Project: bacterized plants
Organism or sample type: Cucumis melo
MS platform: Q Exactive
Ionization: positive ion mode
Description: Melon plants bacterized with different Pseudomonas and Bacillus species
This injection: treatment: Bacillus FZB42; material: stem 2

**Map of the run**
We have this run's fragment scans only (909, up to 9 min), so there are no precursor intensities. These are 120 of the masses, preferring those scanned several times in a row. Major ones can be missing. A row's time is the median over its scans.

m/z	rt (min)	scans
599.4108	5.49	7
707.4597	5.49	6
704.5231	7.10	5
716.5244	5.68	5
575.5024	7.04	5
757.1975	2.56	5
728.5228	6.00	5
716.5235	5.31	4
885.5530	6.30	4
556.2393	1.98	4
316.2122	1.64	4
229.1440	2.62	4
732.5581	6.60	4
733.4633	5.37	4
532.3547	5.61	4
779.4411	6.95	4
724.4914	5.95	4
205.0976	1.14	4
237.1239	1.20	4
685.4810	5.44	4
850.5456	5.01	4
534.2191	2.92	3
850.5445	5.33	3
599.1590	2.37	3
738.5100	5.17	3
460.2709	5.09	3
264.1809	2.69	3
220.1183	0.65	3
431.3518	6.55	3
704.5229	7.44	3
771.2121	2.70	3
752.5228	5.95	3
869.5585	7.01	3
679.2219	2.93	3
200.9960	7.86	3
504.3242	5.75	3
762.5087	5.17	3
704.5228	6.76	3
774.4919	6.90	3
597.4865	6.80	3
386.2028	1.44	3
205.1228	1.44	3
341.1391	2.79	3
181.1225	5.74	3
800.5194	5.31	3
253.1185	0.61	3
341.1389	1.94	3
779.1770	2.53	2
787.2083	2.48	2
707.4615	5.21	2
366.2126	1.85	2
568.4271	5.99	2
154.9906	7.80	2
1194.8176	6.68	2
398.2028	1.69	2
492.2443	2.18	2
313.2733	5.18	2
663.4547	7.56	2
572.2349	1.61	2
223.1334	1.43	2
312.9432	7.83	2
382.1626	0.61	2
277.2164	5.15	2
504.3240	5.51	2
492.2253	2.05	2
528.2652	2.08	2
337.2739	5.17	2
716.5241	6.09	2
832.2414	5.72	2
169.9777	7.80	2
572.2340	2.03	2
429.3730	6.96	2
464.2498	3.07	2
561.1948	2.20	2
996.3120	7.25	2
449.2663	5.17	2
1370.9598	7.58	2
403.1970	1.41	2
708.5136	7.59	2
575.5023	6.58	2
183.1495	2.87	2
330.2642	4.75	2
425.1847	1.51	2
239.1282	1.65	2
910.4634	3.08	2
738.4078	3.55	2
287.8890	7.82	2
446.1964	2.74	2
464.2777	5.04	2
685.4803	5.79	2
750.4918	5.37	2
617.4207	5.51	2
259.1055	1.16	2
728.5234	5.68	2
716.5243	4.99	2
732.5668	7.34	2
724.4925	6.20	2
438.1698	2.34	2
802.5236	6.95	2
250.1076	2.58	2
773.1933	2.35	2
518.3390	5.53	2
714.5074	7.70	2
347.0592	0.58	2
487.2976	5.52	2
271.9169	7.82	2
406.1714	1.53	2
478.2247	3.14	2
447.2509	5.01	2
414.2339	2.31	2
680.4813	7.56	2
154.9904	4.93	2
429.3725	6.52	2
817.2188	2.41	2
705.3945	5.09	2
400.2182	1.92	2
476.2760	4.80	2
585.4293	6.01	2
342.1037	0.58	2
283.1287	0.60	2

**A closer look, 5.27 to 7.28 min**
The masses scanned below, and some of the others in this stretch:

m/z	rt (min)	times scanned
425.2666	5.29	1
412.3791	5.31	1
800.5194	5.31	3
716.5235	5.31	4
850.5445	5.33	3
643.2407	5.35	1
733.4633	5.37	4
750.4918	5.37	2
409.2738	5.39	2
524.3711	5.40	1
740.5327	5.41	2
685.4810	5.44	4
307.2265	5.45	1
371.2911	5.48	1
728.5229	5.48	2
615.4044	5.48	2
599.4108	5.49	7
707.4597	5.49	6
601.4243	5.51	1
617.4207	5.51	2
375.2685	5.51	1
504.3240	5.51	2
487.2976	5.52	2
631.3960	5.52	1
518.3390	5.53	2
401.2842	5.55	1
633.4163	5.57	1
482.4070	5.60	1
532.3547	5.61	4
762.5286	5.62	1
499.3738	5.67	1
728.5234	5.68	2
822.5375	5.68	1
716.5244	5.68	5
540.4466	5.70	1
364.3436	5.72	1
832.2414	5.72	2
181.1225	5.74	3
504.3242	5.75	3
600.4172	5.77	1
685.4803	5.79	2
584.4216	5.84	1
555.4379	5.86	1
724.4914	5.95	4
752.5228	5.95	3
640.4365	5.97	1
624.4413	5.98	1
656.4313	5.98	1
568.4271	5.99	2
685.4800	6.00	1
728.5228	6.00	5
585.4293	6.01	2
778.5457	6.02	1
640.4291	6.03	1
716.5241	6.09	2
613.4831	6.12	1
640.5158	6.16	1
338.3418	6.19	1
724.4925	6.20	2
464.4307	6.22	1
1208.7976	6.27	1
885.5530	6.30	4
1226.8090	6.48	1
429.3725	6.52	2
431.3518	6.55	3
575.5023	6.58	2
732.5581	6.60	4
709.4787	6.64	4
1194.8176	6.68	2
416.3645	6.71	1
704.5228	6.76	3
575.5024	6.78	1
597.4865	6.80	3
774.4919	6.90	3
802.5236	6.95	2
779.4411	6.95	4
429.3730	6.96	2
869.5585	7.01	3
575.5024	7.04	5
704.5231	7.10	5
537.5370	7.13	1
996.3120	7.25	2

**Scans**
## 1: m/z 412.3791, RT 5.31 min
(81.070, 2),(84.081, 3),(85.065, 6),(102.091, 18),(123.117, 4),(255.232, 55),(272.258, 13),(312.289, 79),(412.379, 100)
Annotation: C25H50NO3+; most likely C25H49NO3 as [M+H]+. No structure assigned. Estimated probability 0.90. Class: Fatty Acyls.
Ranked candidates for C25H49NO3 [M+H]+: CCCCCCCCCCCCCC(=O)OCCN1C(C)(C)CC(O)CC1(C)C (in silico), p=0.18; none of these, p=0.82
Assigned peaks: m/z 85.065 C5H9O+; m/z 102.091 C5H12NO+; m/z 123.117 C9H15+; m/z 255.232 C16H31O2+; m/z 272.258 C16H34NO2+; m/z 312.289 C19H38NO2+; m/z 412.379 C25H50NO3+ precursor

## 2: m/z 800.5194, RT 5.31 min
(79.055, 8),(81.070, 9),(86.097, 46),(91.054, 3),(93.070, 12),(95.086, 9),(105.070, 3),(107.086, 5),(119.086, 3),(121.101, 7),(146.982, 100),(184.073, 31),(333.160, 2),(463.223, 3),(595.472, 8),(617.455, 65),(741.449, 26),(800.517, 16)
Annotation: C44H76NNaO8P+; most likely C44H76NO8P as [M+Na]+. No structure assigned. Estimated probability 0.95. Class: Glycerophospholipids.
Assigned peaks: m/z 79.055 C6H7+; m/z 81.070 C6H9+; m/z 86.097 C5H12N+; m/z 93.070 C7H9+; m/z 95.086 C7H11+; m/z 107.086 C8H11+; m/z 121.101 C9H13+; m/z 146.982 C2H5NaO4P+; m/z 595.472 C39H63O4+; m/z 741.449 C41H67NaO8P+; m/z 800.517 C44H76NNaO8P+ precursor

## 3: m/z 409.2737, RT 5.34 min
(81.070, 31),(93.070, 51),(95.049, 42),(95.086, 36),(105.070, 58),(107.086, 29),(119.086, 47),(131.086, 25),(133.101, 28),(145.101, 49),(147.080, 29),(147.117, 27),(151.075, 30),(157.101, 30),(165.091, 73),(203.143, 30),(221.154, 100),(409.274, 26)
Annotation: C27H37O3+; most likely C27H36O3 as [M+H]+. No structure assigned. Estimated probability 0.82. Class: Prenol lipids.
Ranked candidates for C27H36O3 [M+H]+: Apo-10'-violaxanthal, CC(C=CC=O)=CC=CC=C(C)C=CC=C(C)C=CC12OC1(C)CC(O)CC2(C)C, p=0.23; CC(C=CC=O)=CC=CC=C(C)C=CC=C(C)C1C=C2C(C)(C)CC(O)CC2(C)O1 (in silico), p=0.05; CC(=O)CCCC(C)(C)C(=O)C=CC(C)=CC=CC(C)=CC=CC=C(C)C=CC=O, p=0.03; none of these, p=0.69
Assigned peaks: m/z 81.070 C6H9+; m/z 93.070 C7H9+; m/z 95.049 C6H7O+; m/z 95.086 C7H11+; m/z 105.070 C8H9+; m/z 107.086 C8H11+; m/z 119.086 C9H11+; m/z 131.086 C10H11+; m/z 133.101 C10H13+; m/z 145.101 C11H13+; m/z 147.080 C10H11O+; m/z 147.117 C11H15+; m/z 151.075 C9H11O2+; m/z 157.101 C12H13+; m/z 165.091 C10H13O2+; m/z 203.143 C14H19O+; m/z 221.154 C14H21O2+; m/z 409.274 C27H37O3+ precursor

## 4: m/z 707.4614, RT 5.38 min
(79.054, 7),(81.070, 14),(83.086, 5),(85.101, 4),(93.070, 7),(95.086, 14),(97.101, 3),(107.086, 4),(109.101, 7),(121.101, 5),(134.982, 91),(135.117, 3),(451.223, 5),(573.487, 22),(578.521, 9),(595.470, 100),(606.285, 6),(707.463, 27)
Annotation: C38H69NaO8P+; most likely C38H69O8P as [M+Na]+. No structure assigned. Estimated probability 0.94. Class: Glycerophospholipids.
Assigned peaks: m/z 79.054 C6H7+; m/z 81.070 C6H9+; m/z 83.086 C6H11+; m/z 85.101 C6H13+; m/z 93.070 C7H9+; m/z 95.086 C7H11+; m/z 107.086 C8H11+; m/z 109.101 C8H13+; m/z 121.101 C9H13+; m/z 134.982 CH5NaO4P+; m/z 451.223 C22H37NaO6P+; m/z 707.463 C38H69NaO8P+ precursor

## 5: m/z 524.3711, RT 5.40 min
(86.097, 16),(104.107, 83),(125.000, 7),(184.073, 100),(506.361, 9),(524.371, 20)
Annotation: Level 3: LPC 18:0 | C26H54NO7P | [M+H]+.
Assigned peaks: m/z 86.097 C5H12N+; m/z 104.107 C5H14NO+; m/z 125.000 C2H6O4P+; m/z 184.073 C5H15NO4P+; m/z 506.361 C26H53NO6P+; m/z 524.371 C26H55NO7P+ precursor

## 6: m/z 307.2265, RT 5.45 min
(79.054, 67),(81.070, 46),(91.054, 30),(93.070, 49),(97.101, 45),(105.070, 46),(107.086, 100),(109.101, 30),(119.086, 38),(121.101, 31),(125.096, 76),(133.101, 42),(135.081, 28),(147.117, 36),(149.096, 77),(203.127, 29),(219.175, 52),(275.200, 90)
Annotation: Level 3: related to FA 18:4;O, with +CH2 (+14.0157 Da). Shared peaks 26, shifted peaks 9. That gives C19H30O3 ([M+H]+). Most simply one more CH2 (methylated form or homolog), position undetermined. The link is tentative.
Assigned peaks: m/z 79.054 C6H7+; m/z 81.070 C6H9+; m/z 91.054 C7H7+; m/z 93.070 C7H9+; m/z 97.101 C7H13+; m/z 105.070 C8H9+; m/z 107.086 C8H11+; m/z 109.101 C8H13+; m/z 119.086 C9H11+; m/z 121.101 C9H13+; m/z 125.096 C8H13O+; m/z 133.101 C10H13+; m/z 135.081 C9H11O+; m/z 147.117 C11H15+; m/z 149.096 C10H13O+; m/z 275.200 C18H27O2+

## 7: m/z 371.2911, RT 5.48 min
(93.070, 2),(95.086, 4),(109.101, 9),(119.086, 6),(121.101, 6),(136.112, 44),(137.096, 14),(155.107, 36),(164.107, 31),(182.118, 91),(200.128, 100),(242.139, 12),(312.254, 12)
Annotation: Ion formula C20H39N2O4+; adduct and structure open. Estimated probability 1.00. Class: Fatty Acyls.
Assigned peaks: m/z 95.086 C7H11+; m/z 109.101 C8H13+; m/z 119.086 C9H11+; m/z 121.101 C9H13+; m/z 136.112 C9H14N+; m/z 137.096 C9H13O+; m/z 155.107 C9H15O2+; m/z 164.107 C10H14NO+; m/z 182.118 C10H16NO2+; m/z 200.128 C10H18NO3+; m/z 242.139 C12H20NO4+; m/z 312.254 C18H34NO3+

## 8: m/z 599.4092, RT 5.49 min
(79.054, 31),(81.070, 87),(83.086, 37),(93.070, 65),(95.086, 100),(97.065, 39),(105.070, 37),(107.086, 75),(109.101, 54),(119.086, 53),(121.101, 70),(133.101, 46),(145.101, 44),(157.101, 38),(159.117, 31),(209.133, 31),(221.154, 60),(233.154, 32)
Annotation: Ion formula probably C40H55O4+. Estimated probability 0.72.
Assigned peaks: m/z 79.054 C6H7+; m/z 81.070 C6H9+; m/z 83.086 C6H11+; m/z 93.070 C7H9+; m/z 95.086 C7H11+; m/z 97.065 C6H9O+; m/z 105.070 C8H9+; m/z 107.086 C8H11+; m/z 109.101 C8H13+; m/z 119.086 C9H11+; m/z 121.101 C9H13+; m/z 133.101 C10H13+; m/z 145.101 C11H13+; m/z 157.101 C12H13+; m/z 159.117 C12H15+; m/z 209.133 C16H17+; m/z 221.154 C14H21O2+; m/z 233.154 C15H21O2+

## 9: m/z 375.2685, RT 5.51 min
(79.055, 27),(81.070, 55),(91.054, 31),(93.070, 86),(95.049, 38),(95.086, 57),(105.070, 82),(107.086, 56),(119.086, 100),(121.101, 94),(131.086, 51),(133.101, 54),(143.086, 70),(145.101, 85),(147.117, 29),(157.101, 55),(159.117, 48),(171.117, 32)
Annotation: Ion formula probably C27H35O+. Estimated probability 0.74.
Ranked candidates: 3-hydroxy-10'-apo-alpha-carotenal, CC(C=CC=O)=CC=CC=C(C)C=CC=C(C)C=CC1C(C)=CC(O)CC1(C)C as [M+H-H2O]+, p=0.13; CC(C=CC=O)=CC=CC=C(C)C=CC=C(C)C=CC1C(C)=CC=CC1(C)C as [M+H]+ (in silico), p=0.09; none of these, p=0.78
Assigned peaks: m/z 79.055 C6H7+; m/z 81.070 C6H9+; m/z 91.054 C7H7+; m/z 93.070 C7H9+; m/z 95.049 C6H7O+; m/z 95.086 C7H11+; m/z 105.070 C8H9+; m/z 107.086 C8H11+; m/z 119.086 C9H11+; m/z 121.101 C9H13+; m/z 131.086 C10H11+; m/z 133.101 C10H13+; m/z 143.086 C11H11+; m/z 145.101 C11H13+; m/z 147.117 C11H15+; m/z 157.101 C12H13+; m/z 159.117 C12H15+; m/z 171.117 C13H15+

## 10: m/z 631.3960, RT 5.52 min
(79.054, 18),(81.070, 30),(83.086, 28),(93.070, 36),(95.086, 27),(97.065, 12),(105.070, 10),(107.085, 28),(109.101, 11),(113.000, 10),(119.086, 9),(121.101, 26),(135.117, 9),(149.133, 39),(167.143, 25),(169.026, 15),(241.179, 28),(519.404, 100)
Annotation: C31H61NaO9P+; most likely C31H61O9P as [M+Na]+. No structure assigned. Estimated probability 0.83. Class: Glycerophospholipids. Another ion of the same compound would help confirm this.
Assigned peaks: m/z 79.054 C6H7+; m/z 81.070 C6H9+; m/z 83.086 C6H11+; m/z 93.070 C7H9+; m/z 95.086 C7H11+; m/z 97.065 C6H9O+; m/z 105.070 C8H9+; m/z 107.085 C8H11+; m/z 109.101 C8H13+; m/z 119.086 C9H11+; m/z 121.101 C9H13+; m/z 135.117 C10H15+; m/z 149.133 C11H17+; m/z 167.143 C11H19O+; m/z 241.179 C14H25O3+

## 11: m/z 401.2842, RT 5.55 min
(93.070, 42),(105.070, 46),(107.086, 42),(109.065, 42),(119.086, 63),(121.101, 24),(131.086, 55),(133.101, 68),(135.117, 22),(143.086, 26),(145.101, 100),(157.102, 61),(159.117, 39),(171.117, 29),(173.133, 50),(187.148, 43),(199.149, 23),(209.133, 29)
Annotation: Precursor ion composition C29H37O+; no structure assigned.
Assigned peaks: m/z 93.070 C7H9+; m/z 105.070 C8H9+; m/z 107.086 C8H11+; m/z 109.065 C7H9O+; m/z 119.086 C9H11+; m/z 121.101 C9H13+; m/z 131.086 C10H11+; m/z 133.101 C10H13+; m/z 135.117 C10H15+; m/z 143.086 C11H11+; m/z 145.101 C11H13+; m/z 157.102 C12H13+; m/z 159.117 C12H15+; m/z 171.117 C13H15+; m/z 173.133 C13H17+; m/z 187.148 C14H19+; m/z 199.149 C15H19+; m/z 209.133 C16H17+

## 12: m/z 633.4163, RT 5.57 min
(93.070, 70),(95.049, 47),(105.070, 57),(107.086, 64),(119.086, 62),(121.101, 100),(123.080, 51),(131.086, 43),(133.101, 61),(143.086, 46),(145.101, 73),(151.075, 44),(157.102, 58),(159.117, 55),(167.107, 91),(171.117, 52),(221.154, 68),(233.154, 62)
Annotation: Ion formula probably C40H57O6+. Estimated probability 0.64.
Assigned peaks: m/z 93.070 C7H9+; m/z 95.049 C6H7O+; m/z 105.070 C8H9+; m/z 107.086 C8H11+; m/z 119.086 C9H11+; m/z 121.101 C9H13+; m/z 123.080 C8H11O+; m/z 131.086 C10H11+; m/z 133.101 C10H13+; m/z 143.086 C11H11+; m/z 145.101 C11H13+; m/z 151.075 C9H11O2+; m/z 157.102 C12H13+; m/z 159.117 C12H15+; m/z 167.107 C10H15O2+; m/z 171.117 C13H15+; m/z 221.154 C14H21O2+; m/z 233.154 C15H21O2+

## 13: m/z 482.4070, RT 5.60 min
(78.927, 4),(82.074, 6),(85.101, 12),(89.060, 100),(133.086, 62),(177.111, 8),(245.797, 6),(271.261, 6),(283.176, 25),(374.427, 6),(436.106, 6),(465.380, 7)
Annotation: C25H56NO7+; most likely C25H52O7 as [M+NH4]+. No structure assigned. Estimated probability 0.96. Class: Organooxygen compounds.
Assigned peaks: m/z 85.101 C6H13+; m/z 283.176 C12H27O7+; m/z 465.380 C25H53O7+

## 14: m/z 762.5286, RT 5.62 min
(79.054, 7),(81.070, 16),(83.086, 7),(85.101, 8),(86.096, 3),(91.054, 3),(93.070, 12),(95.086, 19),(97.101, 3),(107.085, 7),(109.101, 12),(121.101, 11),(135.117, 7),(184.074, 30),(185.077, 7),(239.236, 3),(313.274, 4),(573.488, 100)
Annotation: Ion formula C40H77NO10P+; adduct and structure open. Estimated probability 0.92. Class: Glycerophospholipids. A better scan would help confirm this.
Assigned peaks: m/z 79.054 C6H7+; m/z 81.070 C6H9+; m/z 83.086 C6H11+; m/z 85.101 C6H13+; m/z 93.070 C7H9+; m/z 95.086 C7H11+; m/z 107.085 C8H11+; m/z 109.101 C8H13+; m/z 121.101 C9H13+; m/z 135.117 C10H15+; m/z 184.074 C5H15NO4P+; m/z 573.488 C37H65O4+

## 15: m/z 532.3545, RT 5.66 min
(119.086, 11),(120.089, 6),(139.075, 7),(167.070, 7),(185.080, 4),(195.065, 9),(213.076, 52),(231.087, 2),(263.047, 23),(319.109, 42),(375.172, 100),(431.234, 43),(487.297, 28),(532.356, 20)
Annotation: Neutral losses: C2H7N to 487.297. By mass alone: 167.070 C9H11O3+, 119.086 C9H11+.

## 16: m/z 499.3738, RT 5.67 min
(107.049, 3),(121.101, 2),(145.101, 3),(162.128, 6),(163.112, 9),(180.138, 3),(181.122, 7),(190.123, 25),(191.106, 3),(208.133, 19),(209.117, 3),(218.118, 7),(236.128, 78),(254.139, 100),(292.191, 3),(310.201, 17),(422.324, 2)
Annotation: Ion formula probably C27H51N2O6+. Estimated probability 0.61.
Assigned peaks: m/z 162.128 C11H16N+; m/z 163.112 C11H15O+; m/z 181.122 C11H17O2+; m/z 190.123 C12H16NO+; m/z 208.133 C12H18NO2+; m/z 218.118 C13H16NO2+; m/z 236.128 C13H18NO3+; m/z 254.139 C13H20NO4+; m/z 310.201 C17H28NO4+

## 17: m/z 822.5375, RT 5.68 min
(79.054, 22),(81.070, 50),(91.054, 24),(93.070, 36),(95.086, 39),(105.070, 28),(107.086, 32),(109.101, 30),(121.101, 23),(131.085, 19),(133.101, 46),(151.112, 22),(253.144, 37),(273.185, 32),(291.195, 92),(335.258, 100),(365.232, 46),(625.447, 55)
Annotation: C45H76NO12+; most likely C45H72O12 as [M+NH4]+. No structure assigned. Estimated probability 0.74.
Assigned peaks: m/z 79.054 C6H7+; m/z 81.070 C6H9+; m/z 91.054 C7H7+; m/z 93.070 C7H9+; m/z 95.086 C7H11+; m/z 105.070 C8H9+; m/z 107.086 C8H11+; m/z 109.101 C8H13+; m/z 121.101 C9H13+; m/z 131.085 C10H11+; m/z 133.101 C10H13+; m/z 151.112 C10H15O+; m/z 253.144 C14H21O4+; m/z 273.185 C18H25O2+; m/z 291.195 C18H27O3+; m/z 335.258 C21H35O3+; m/z 365.232 C21H33O5+; m/z 625.447 C39H61O6+

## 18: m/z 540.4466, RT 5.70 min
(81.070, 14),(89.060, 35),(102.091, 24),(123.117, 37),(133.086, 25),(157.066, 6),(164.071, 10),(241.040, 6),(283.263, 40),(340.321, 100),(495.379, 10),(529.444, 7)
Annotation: Ion formula C28H62NO8+; adduct and structure open. Estimated probability 0.95. Class: Organooxygen compounds. A better scan would help confirm this.
Assigned peaks: m/z 81.070 C6H9+; m/z 123.117 C9H15+; m/z 157.066 C11H9O+; m/z 164.071 C9H10NO2+; m/z 283.263 C18H35O2+

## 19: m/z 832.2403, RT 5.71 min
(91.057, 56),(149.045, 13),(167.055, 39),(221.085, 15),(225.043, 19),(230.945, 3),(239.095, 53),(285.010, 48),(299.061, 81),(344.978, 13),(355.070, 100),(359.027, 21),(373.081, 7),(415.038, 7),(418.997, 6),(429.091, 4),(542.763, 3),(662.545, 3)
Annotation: Reads as siloxane background ion. Estimated probability 0.95.

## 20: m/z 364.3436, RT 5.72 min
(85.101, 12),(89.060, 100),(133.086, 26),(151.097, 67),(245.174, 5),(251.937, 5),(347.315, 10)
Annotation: [M+NH4]+ of C20H42O4; a weak lead is 2-[2-(2-tetradecoxyethoxy)ethoxy]ethanol, CCCCCCCCCCCCCCOCCOCCOCCO or something close to it. Estimated probability 0.61. Class: Organooxygen compounds.
Assigned peaks: m/z 85.101 C6H13+; m/z 151.097 C6H15O4+; m/z 347.315 C20H43O4+

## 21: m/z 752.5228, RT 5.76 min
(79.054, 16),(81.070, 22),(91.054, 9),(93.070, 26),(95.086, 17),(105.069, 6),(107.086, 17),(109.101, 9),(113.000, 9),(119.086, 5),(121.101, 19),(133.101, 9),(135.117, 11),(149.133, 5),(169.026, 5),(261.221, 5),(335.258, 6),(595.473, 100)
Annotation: [M+NH4]+ of C42H71O8P; a weak lead is CCC=CCC=CCC=CCC=CCCCCC(=O)OC(COC(=O)CCCCCCCC=CCC=CCCCCCC)COP(=O)(O)OCC or something close to it. Estimated probability 0.52.
Assigned peaks: m/z 79.054 C6H7+; m/z 81.070 C6H9+; m/z 91.054 C7H7+; m/z 93.070 C7H9+; m/z 95.086 C7H11+; m/z 105.069 C8H9+; m/z 107.086 C8H11+; m/z 109.101 C8H13+; m/z 113.000 CH6O4P+; m/z 119.086 C9H11+; m/z 121.101 C9H13+; m/z 133.101 C10H13+; m/z 135.117 C10H15+; m/z 149.133 C11H17+; m/z 169.026 C4H10O5P+; m/z 261.221 C18H29O+; m/z 335.258 C21H35O3+; m/z 595.473 C39H63O4+

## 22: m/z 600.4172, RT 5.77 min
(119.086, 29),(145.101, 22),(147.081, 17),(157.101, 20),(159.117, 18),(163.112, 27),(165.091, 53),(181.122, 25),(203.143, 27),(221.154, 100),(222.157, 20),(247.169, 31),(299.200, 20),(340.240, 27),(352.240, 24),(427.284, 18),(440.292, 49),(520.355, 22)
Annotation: Tentative formulas, best first: C36H59NO4P+, score 0.09. By mass alone: 165.091 C10H13O2+, 163.112 C11H15O+, 159.117 C12H15+, 157.101 C12H13+, 145.101 C11H13+, 119.086 C9H11+.

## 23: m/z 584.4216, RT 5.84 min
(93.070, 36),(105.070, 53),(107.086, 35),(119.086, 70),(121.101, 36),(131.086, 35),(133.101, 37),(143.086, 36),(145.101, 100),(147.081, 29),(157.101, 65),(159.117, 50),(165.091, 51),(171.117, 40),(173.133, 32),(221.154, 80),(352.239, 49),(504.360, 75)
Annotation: Tentative formulas, best first: C38H54N3O2+, score 0.40. By mass alone: 173.133 C13H17+, 171.117 C13H15+, 165.091 C10H13O2+, 159.117 C12H15+, 157.101 C12H13+, 145.101 C11H13+, 143.086 C11H11+, 133.101 C10H13+, 131.086 C10H11+, 121.101 C9H13+, 119.086 C9H11+, 107.086 C8H11+, 105.070 C8H9+, 93.070 C7H9+.

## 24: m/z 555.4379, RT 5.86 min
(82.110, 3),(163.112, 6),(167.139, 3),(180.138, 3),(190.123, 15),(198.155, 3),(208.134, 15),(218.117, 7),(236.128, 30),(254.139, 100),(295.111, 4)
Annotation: Ion formula probably C31H59N2O6+. Estimated probability 0.57.
Assigned peaks: m/z 163.112 C11H15O+; m/z 190.123 C12H16NO+; m/z 208.134 C12H18NO2+; m/z 218.117 C13H16NO2+; m/z 236.128 C13H18NO3+; m/z 254.139 C13H20NO4+

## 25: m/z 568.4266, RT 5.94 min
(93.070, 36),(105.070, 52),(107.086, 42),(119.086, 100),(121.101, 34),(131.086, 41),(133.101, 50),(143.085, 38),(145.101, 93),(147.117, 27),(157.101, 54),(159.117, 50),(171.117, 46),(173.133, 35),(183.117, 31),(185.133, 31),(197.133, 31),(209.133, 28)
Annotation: Tentative formulas, best first: C38H54N3O+, score 0.45. By mass alone: 173.133 C13H17+, 171.117 C13H15+, 159.117 C12H15+, 157.101 C12H13+, 147.117 C11H15+, 145.101 C11H13+, 143.085 C11H11+, 133.101 C10H13+, 131.086 C10H11+, 121.101 C9H13+, 119.086 C9H11+, 107.086 C8H11+, 105.070 C8H9+, 93.070 C7H9+.

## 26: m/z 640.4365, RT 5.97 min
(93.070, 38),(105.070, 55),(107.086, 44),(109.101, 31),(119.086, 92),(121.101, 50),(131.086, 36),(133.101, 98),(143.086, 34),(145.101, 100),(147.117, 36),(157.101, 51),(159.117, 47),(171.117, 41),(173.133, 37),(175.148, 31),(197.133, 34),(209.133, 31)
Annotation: Ion formula probably C42H58NO4+. Estimated probability 0.72.
Assigned peaks: m/z 93.070 C7H9+; m/z 105.070 C8H9+; m/z 107.086 C8H11+; m/z 109.101 C8H13+; m/z 119.086 C9H11+; m/z 121.101 C9H13+; m/z 131.086 C10H11+; m/z 133.101 C10H13+; m/z 143.086 C11H11+; m/z 145.101 C11H13+; m/z 147.117 C11H15+; m/z 157.101 C12H13+; m/z 159.117 C12H15+; m/z 171.117 C13H15+; m/z 173.133 C13H17+; m/z 175.148 C13H19+; m/z 197.133 C15H17+; m/z 209.133 C16H17+

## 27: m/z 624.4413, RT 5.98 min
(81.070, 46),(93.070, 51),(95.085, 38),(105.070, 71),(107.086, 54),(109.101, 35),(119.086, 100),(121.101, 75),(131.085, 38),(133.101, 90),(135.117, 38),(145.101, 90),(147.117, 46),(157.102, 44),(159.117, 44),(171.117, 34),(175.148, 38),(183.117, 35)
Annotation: Ion formula probably C42H58NO3+. Estimated probability 0.53.
Assigned peaks: m/z 81.070 C6H9+; m/z 93.070 C7H9+; m/z 95.085 C7H11+; m/z 105.070 C8H9+; m/z 107.086 C8H11+; m/z 109.101 C8H13+; m/z 119.086 C9H11+; m/z 121.101 C9H13+; m/z 131.085 C10H11+; m/z 133.101 C10H13+; m/z 135.117 C10H15+; m/z 145.101 C11H13+; m/z 147.117 C11H15+; m/z 157.102 C12H13+; m/z 159.117 C12H15+; m/z 171.117 C13H15+; m/z 175.148 C13H19+; m/z 183.117 C14H15+

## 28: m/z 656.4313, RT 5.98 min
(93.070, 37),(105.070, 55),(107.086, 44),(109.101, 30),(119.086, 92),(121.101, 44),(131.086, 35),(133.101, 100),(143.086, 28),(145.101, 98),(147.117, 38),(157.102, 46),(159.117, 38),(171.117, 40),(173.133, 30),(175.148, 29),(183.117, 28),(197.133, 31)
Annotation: Tentative formulas, best first: C42H58NO5+, score 0.66. Under C42H58NO5+: fragments: 197.133 C15H17+, 183.117 C14H15+, 175.148 C13H19+, 173.133 C13H17+, 171.117 C13H15+, 159.117 C12H15+, 157.102 C12H13+, 147.117 C11H15+, 145.101 C11H13+, 143.086 C11H11+, 133.101 C10H13+, 131.086 C10H11+, 121.101 C9H13+, 119.086 C9H11+, 109.101 C8H13+, 107.086 C8H11+, 105.070 C8H9+, 93.070 C7H9+.

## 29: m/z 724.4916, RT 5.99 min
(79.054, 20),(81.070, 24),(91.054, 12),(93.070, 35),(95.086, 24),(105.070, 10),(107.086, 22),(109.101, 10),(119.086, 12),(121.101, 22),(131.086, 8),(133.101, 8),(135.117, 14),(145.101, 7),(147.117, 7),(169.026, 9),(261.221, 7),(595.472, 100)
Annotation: Ion formula probably C40H71NO8P+. Estimated probability 0.86.
Assigned peaks: m/z 79.054 C6H7+; m/z 81.070 C6H9+; m/z 91.054 C7H7+; m/z 93.070 C7H9+; m/z 95.086 C7H11+; m/z 105.070 C8H9+; m/z 107.086 C8H11+; m/z 109.101 C8H13+; m/z 119.086 C9H11+; m/z 121.101 C9H13+; m/z 131.086 C10H11+; m/z 133.101 C10H13+; m/z 135.117 C10H15+; m/z 145.101 C11H13+; m/z 147.117 C11H15+; m/z 169.026 C4H10O5P+; m/z 261.221 C18H29O+; m/z 595.472 C39H63O4+

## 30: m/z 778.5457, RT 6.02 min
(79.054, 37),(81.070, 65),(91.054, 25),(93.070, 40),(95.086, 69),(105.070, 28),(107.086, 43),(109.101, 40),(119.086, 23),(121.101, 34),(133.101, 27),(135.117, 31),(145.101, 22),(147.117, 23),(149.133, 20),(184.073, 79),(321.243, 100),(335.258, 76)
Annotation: Level 4: C44H76NO10+.
Assigned peaks: m/z 79.054 C6H7+; m/z 81.070 C6H9+; m/z 91.054 C7H7+; m/z 93.070 C7H9+; m/z 95.086 C7H11+; m/z 105.070 C8H9+; m/z 107.086 C8H11+; m/z 109.101 C8H13+; m/z 119.086 C9H11+; m/z 121.101 C9H13+; m/z 133.101 C10H13+; m/z 135.117 C10H15+; m/z 145.101 C11H13+; m/z 147.117 C11H15+; m/z 149.133 C11H17+; m/z 321.243 C20H33O3+; m/z 335.258 C21H35O3+

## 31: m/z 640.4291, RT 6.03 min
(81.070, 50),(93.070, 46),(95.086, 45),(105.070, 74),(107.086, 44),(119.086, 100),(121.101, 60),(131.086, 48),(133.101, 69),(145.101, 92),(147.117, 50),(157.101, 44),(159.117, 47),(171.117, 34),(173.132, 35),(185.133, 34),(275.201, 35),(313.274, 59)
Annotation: By mass alone: 173.132 C13H17+, 171.117 C13H15+, 159.117 C12H15+, 157.101 C12H13+, 147.117 C11H15+, 145.101 C11H13+, 133.101 C10H13+, 131.086 C10H11+, 121.101 C9H13+, 119.086 C9H11+, 107.086 C8H11+, 105.070 C8H9+, 95.086 C7H11+, 93.070 C7H9+, 81.070 C6H9+.

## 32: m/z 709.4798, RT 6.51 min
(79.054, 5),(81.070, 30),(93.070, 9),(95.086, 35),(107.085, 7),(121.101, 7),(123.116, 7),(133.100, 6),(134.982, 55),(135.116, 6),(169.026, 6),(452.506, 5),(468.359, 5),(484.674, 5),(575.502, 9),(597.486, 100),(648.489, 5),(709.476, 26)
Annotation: C38H71NaO8P+; most likely C38H71O8P as [M+Na]+. No structure assigned. Estimated probability 0.95. Class: Glycerophospholipids.
Assigned peaks: m/z 79.054 C6H7+; m/z 81.070 C6H9+; m/z 93.070 C7H9+; m/z 95.086 C7H11+; m/z 107.085 C8H11+; m/z 121.101 C9H13+; m/z 123.116 C9H15+; m/z 133.100 C10H13+; m/z 134.982 CH5NaO4P+; m/z 135.116 C10H15+; m/z 575.502 C35H68NaO4+; m/z 709.476 C38H71NaO8P+ precursor

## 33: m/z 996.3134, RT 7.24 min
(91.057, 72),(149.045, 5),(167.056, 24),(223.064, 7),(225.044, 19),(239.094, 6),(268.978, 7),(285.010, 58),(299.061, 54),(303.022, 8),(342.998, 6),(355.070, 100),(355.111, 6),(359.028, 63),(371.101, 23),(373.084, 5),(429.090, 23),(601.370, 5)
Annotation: Reads as siloxane background ion. Estimated probability 0.95.

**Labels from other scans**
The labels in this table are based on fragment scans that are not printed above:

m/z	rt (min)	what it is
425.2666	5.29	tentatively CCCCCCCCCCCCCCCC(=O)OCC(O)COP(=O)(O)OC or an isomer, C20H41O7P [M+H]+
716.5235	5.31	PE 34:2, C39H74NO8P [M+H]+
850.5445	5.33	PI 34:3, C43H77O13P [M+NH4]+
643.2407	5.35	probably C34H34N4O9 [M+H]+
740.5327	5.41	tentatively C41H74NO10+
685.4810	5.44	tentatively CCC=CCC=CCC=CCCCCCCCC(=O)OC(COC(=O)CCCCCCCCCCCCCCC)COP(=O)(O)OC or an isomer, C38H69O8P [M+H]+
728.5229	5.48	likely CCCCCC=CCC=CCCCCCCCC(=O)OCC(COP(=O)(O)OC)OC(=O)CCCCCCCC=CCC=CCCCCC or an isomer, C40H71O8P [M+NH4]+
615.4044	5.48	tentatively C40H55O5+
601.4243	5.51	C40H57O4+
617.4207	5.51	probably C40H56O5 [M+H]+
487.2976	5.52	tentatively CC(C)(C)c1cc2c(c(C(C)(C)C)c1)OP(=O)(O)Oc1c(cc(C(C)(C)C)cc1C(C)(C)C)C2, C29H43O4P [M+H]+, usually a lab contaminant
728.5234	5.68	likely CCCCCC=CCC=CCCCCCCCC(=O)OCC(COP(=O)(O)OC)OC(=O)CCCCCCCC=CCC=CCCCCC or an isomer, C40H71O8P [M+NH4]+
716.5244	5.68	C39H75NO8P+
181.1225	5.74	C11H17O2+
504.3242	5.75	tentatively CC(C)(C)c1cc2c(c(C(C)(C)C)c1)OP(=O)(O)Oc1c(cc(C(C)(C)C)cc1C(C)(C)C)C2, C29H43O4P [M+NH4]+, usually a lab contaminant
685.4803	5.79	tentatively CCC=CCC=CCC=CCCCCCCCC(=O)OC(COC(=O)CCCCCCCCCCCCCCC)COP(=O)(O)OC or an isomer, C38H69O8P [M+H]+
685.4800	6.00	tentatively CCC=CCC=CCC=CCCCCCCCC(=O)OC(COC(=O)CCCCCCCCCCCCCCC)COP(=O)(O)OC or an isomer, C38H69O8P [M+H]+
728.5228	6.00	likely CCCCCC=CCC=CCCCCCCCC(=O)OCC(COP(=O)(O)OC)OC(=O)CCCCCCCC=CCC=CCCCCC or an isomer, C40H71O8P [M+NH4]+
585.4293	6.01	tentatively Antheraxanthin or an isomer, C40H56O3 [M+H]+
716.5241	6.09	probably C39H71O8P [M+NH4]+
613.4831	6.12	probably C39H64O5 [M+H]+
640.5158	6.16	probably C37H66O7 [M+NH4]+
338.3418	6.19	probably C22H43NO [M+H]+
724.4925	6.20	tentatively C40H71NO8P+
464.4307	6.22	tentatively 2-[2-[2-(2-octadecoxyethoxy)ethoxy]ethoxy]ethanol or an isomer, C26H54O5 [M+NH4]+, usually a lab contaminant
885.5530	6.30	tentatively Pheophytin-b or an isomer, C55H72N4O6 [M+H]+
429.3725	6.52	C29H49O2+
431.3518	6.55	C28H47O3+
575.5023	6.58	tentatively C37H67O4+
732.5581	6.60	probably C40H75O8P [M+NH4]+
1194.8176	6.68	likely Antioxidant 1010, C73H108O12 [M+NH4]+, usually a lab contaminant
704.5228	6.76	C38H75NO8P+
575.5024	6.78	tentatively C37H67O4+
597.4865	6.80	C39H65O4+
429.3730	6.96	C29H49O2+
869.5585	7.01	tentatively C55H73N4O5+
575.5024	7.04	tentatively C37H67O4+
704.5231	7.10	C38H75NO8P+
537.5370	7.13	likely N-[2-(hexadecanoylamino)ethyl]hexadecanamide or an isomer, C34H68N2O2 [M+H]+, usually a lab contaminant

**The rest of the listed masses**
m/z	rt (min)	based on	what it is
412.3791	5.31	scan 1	probably C25H49NO3 [M+H]+
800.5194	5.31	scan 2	probably C44H76NO8P [M+Na]+
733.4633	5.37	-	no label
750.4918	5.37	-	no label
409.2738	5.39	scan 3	probably C27H36O3 [M+H]+
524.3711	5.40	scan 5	LPC 18:0, C26H54NO7P [M+H]+
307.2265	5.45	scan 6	probably C19H30O3 [M+H]+
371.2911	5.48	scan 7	C20H39N2O4+
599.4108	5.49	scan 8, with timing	probably [M+H-H2O]+ of the molecule that gives 617.4207 (C40H56O5)
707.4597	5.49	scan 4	probably C38H69O8P [M+Na]+
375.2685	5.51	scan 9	tentatively C27H35O+
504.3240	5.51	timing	probably [M+NH4]+ of the molecule that gives 487.2976 (C29H43O4P), usually a lab contaminant
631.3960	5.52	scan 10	probably C31H61O9P [M+Na]+
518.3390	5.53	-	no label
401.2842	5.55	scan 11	C29H37O+
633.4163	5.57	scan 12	tentatively C40H57O6+
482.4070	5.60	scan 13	probably C25H52O7 [M+NH4]+
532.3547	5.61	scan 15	no label
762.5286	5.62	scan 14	probably C40H77NO10P+
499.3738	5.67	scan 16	tentatively C27H51N2O6+
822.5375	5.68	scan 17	probably C45H72O12 [M+NH4]+
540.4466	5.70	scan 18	probably C28H62NO8+
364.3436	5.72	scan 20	tentatively 2-[2-(2-tetradecoxyethoxy)ethoxy]ethanol or an isomer, C20H42O4 [M+NH4]+, usually a lab contaminant
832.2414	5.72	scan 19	probably a siloxane background ion
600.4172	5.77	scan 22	no label
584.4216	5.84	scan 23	no label
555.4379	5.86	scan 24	tentatively C31H59N2O6+
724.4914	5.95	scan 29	tentatively C40H71NO8P+
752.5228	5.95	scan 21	tentatively CCC=CCC=CCC=CCC=CCCCCC(=O)OC(COC(=O)CCCCCCCC=CCC=CCCCCCC)COP(=O)(O)OCC or an isomer, C42H71O8P [M+NH4]+
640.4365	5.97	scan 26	tentatively C42H58NO4+
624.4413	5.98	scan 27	tentatively C42H58NO3+
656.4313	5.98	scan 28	no label
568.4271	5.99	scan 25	no label
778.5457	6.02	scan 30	C44H76NO10+
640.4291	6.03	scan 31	no label
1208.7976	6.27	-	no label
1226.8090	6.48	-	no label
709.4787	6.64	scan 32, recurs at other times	probably C38H71O8P [M+Na]+ (perhaps background, or a peak's tail)
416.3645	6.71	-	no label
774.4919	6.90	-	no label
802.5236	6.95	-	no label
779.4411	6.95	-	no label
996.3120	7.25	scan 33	probably a siloxane background ion

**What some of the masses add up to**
- At 5.51 min, 2 masses probably come from one molecule, C40H56O5: 617.4207 [M+H]+ and 599.4108 [M+H-H2O]+.
- At 5.52 min, 2 masses probably come from one molecule, tentatively CC(C)(C)c1cc2c(c(C(C)(C)C)c1)OP(=O)(O)Oc1c(cc(C(C)(C)C)cc1C(C)(C)C)C2 (C29H43O4P), usually a lab contaminant: 487.2976 [M+H]+ and 504.3240 [M+NH4]+.